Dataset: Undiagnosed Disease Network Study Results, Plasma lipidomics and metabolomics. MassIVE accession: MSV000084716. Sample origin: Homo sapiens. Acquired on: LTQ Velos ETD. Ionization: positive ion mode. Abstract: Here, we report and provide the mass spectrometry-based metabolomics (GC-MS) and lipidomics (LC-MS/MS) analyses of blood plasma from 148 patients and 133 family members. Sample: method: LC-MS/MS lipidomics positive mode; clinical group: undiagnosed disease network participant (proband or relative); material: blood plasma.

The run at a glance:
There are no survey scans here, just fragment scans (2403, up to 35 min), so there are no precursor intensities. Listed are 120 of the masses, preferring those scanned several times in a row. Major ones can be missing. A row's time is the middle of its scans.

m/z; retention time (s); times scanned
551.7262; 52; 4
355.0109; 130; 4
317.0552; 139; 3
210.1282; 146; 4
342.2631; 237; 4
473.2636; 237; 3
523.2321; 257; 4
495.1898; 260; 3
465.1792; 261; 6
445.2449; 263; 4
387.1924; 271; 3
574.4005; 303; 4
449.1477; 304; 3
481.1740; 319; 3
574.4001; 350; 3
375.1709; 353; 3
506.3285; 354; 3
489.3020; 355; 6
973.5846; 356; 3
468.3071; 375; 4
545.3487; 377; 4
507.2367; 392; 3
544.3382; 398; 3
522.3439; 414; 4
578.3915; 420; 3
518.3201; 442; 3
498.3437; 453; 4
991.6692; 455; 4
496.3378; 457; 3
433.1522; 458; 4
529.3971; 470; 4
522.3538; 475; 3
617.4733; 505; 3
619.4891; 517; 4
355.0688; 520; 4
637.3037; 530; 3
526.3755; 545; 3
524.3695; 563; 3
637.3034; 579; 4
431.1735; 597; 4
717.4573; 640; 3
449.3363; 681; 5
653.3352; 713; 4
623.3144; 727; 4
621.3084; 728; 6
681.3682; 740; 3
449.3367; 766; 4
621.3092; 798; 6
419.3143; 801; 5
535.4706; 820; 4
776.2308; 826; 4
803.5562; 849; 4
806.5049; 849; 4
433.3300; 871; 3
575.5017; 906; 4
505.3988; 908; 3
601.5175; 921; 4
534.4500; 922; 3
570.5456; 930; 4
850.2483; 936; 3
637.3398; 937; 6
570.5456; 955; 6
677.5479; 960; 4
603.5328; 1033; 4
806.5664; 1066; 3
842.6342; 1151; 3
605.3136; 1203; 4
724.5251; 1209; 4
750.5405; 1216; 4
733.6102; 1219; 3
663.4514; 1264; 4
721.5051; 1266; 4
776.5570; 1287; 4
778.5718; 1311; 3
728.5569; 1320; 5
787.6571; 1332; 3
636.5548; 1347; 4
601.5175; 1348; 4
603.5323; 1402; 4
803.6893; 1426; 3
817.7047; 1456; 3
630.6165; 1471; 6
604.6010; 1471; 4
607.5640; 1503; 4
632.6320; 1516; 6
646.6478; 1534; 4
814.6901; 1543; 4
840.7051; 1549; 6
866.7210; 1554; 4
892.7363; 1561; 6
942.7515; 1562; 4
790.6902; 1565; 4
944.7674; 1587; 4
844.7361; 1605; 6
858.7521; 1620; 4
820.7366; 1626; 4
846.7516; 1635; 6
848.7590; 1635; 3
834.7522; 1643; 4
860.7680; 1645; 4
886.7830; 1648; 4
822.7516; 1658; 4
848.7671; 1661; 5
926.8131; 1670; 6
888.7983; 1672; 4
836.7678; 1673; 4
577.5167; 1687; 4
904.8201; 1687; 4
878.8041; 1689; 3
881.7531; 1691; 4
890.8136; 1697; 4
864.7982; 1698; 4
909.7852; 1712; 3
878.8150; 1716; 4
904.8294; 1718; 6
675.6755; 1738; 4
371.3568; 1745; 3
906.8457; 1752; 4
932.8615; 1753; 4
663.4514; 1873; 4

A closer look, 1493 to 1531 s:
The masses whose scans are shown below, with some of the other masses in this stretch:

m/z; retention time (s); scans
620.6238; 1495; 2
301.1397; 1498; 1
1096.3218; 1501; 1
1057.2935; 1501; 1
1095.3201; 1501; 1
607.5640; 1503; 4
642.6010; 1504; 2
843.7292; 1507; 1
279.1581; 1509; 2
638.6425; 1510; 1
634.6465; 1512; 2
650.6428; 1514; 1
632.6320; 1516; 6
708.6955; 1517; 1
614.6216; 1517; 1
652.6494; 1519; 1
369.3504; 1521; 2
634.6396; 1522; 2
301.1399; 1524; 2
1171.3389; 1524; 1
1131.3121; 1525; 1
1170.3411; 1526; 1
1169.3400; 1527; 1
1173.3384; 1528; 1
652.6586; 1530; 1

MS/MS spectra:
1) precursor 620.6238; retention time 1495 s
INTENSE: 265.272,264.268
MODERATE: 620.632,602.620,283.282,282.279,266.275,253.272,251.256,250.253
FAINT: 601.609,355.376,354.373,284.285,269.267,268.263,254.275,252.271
Best ion formula, uncertain: C41H80NO2+. The selected precursor is its M+2 isotope peak.

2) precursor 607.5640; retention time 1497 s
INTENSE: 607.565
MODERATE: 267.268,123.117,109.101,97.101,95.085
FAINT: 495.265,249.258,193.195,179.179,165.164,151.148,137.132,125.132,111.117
Ion formula C39H75O4+; adduct and structure open. Likely class: Glycerolipids.
Peak assignments:
607.565 precursor
267.268 C18H35O+
249.258 C18H33+
179.179 C13H23+
165.164 C12H21+
151.148 C11H19+
137.132 C10H17+
125.132 C9H17+
123.117 C9H15+
111.117 C8H15+
109.101 C8H13+
97.101 C7H13+
95.085 C7H11+

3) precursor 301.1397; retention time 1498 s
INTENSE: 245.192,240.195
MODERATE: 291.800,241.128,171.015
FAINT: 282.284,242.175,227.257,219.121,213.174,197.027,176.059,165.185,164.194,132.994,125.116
Best ion formula, uncertain: C16H22NaO4+. This scan alone may not settle the call.

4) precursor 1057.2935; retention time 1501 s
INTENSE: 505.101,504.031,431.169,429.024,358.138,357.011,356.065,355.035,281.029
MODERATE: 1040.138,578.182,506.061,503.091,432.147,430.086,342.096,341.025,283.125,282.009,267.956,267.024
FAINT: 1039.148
Reads as siloxane background ion. This scan alone may not settle the call.

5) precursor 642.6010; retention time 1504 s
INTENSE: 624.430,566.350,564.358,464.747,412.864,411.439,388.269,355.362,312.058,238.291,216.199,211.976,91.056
Best ion formula, uncertain: C39H80NO5+.

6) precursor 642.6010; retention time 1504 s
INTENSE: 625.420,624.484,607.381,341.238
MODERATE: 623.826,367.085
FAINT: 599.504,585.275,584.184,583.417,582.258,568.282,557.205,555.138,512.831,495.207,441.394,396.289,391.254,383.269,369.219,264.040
Best ion formula, uncertain: C39H80NO5+.

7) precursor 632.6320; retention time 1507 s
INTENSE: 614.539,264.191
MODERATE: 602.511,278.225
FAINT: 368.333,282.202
Ion formula C42H82NO2+; adduct and structure open. This scan alone may not settle the call. Much of the strong signal is not assigned to this ion.

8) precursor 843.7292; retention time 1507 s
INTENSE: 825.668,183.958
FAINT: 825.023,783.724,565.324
Ion formula C49H100N2O6P+; adduct and structure open. This scan alone may not settle the call. Much of the strong signal is not assigned to this ion.

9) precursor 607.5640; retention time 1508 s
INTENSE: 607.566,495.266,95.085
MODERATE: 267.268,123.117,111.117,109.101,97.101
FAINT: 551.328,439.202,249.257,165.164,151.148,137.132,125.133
C39H75O4+; most likely C39H76O5 as [M+H-H2O]+. No structure assigned. Likely class: Glycerolipids.
Peak assignments:
607.566 precursor
267.268 C18H35O+
249.257 C18H33+
151.148 C11H19+
137.132 C10H17+
125.133 C9H17+
123.117 C9H15+
111.117 C8H15+
109.101 C8H13+
97.101 C7H13+
95.085 C7H11+

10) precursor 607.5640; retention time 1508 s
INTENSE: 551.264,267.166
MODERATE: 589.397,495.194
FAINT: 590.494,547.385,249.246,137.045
Best ion formula, uncertain: C39H75O4+. This scan alone may not settle the call. Much of the strong signal is not assigned to this ion.

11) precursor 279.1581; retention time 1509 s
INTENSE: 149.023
C16H23O4+; most likely C16H22O4 as [M+H]+. No structure assigned. Likely class: Benzene and substituted derivatives.
Peak assignments:
149.023 C8H5O3+ loss of C8H18O
Structure candidates for C16H22O4 [M+H]+, most likely first:
Dibutyl phthalate, CCCCOC(=O)c1ccccc1C(=O)OCCCC, p=27%
Diisobutyl phthalate, CC(C)COC(=O)c1ccccc1C(=O)OCC(C)C, p=7%
Octyl hydrogen phthalate, CCCCCCCCOC(=O)c1ccccc1C(=O)O, p=6%
other, p=60%

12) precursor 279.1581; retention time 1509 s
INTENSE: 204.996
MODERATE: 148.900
Ion formula C16H23O4+; adduct and structure open. This scan alone may not settle the call. Much of the strong signal is not assigned to this ion.

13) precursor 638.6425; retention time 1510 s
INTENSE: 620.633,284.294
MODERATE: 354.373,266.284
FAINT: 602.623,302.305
Likely the lipid Cer 41:0;O2 (C41H83NO3, [M+H]+).
Peak assignments:
620.633 C41H82NO2+ loss of H2O
602.623 C41H80NO+ loss of 2 H2O
354.373 C23H48NO+
302.305 C18H40NO2+
284.294 C18H38NO+
266.284 C18H36N+

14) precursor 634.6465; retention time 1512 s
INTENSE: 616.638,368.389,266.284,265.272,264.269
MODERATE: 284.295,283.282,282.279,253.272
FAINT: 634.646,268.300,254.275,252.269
Best ion formula, uncertain: C42H84NO2+. This scan alone may not settle the call.
Peak assignments:
634.646 precursor
616.638 C42H82NO+ loss of H2O
368.389 C24H50NO+
284.295 C18H38NO+
282.279 C18H36NO+
268.300 C18H38N+
266.284 C18H36N+
264.269 C18H34N+
252.269 C17H34N+
Structure candidates for C42H83NO2 [M+H]+, most likely first:
N-[(E,2S,3R)-3-hydroxyoctadec-4-en-2-yl]tetracosanamide, CCCCCCCCCCCCCC=CC(O)C(C)NC(=O)CCCCCCCCCCCCCCCCCCCCCCC, p=25%
other, p=75%

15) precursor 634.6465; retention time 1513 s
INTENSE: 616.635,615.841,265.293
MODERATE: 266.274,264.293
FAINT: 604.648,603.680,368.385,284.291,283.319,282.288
Best ion formula, uncertain: C42H84NO2+. Much of the strong signal is not assigned to this ion.

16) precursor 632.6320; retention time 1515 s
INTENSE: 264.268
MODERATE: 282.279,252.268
Ion formula C42H82NO2+; adduct and structure open. Likely class: Sphingolipids.
Peak assignments:
282.279 C18H36NO+
264.268 C18H34N+
252.268 C17H34N+

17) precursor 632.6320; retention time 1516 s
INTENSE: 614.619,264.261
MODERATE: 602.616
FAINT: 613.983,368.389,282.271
Ion formula C42H82NO2+; adduct and structure open. This scan alone may not settle the call.

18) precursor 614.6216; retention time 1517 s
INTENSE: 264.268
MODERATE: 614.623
Likely the lipid Cer 42:1;O2 (C42H83NO3, [M+H-2H2O]+).
Peak assignments:
614.623 precursor
264.268 C18H34N+

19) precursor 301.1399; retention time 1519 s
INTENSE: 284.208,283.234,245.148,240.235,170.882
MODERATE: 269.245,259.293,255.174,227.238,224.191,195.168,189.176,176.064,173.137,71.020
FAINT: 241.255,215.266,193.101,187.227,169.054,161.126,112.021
Best ion formula, uncertain: C16H22NaO4+. This scan alone may not settle the call.

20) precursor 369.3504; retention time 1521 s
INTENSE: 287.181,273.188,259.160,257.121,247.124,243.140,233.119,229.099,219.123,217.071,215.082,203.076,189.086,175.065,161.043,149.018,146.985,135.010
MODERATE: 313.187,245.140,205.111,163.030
Ion formula C27H45+; adduct and structure open. This scan alone may not settle the call. Much of the strong signal is not assigned to this ion.

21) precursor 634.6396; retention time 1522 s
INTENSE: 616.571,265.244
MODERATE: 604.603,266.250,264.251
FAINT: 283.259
Best ion formula, uncertain: C42H82NO2+. The selected precursor is its M+2 isotope peak.

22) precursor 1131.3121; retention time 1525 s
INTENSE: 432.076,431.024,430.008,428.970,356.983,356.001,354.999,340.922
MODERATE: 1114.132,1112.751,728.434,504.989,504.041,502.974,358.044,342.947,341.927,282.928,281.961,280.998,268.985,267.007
Reads as siloxane background ion. This scan alone may not settle the call.

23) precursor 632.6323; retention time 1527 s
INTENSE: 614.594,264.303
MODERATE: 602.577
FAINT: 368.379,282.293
Elutes with scan 18, and the two masses fit one molecule, C42H83NO3, as [M+H-2H2O]+ there and [M+H-H2O]+ here. So this ion is probably C42H82NO2+.

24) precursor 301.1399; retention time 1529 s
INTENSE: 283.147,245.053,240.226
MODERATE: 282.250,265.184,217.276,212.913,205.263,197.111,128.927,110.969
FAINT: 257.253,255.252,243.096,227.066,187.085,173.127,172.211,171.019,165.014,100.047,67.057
Best ion formula, uncertain: C16H22NaO4+. This scan alone may not settle the call.

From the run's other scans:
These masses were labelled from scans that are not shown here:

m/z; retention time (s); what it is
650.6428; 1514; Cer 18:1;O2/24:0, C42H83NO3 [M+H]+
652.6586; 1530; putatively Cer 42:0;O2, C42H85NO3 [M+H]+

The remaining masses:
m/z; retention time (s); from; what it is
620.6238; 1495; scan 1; perhaps an isotope peak of C41H80NO2+
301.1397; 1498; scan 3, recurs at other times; tentatively C16H22NaO4+ (perhaps background, or a peak's tail)
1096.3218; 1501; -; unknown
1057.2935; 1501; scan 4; probably a siloxane background ion
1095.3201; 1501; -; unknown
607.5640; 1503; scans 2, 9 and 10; probably C39H76O5 [M+H-H2O]+
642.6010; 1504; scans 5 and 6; tentatively C39H80NO5+
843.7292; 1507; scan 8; probably C49H100N2O6P+ (the spectrum may be mixed)
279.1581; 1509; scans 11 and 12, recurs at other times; probably C16H22O4 [M+H]+ (perhaps background, or a peak's tail)
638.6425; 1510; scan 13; likely Cer 41:0;O2, C41H83NO3 [M+H]+
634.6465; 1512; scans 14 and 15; tentatively C42H84NO2+
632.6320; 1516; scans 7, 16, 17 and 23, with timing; probably [M+H-H2O]+ of the molecule that gives 650.6428 (Cer 18:1;O2/24:0)
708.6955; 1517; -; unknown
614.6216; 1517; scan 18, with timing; probably [M+H-2H2O]+ of the molecule that gives 650.6428 (Cer 18:1;O2/24:0)
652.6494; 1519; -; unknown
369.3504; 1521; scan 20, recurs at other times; probably C27H45+ (the spectrum may be mixed) (perhaps background, or a peak's tail)
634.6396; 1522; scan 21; perhaps an isotope peak of C42H82NO2+
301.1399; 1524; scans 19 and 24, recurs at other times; tentatively C16H22NaO4+ (perhaps background, or a peak's tail)
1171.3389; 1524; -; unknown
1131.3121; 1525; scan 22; probably a siloxane background ion
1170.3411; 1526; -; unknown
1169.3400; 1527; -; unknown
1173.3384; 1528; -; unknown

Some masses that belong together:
- At 1514 s, 3 masses probably come from one molecule, Cer 18:1;O2/24:0 (C42H83NO3): 650.6428 [M+H]+, 632.6320 [M+H-H2O]+ and 614.6216 [M+H-2H2O]+.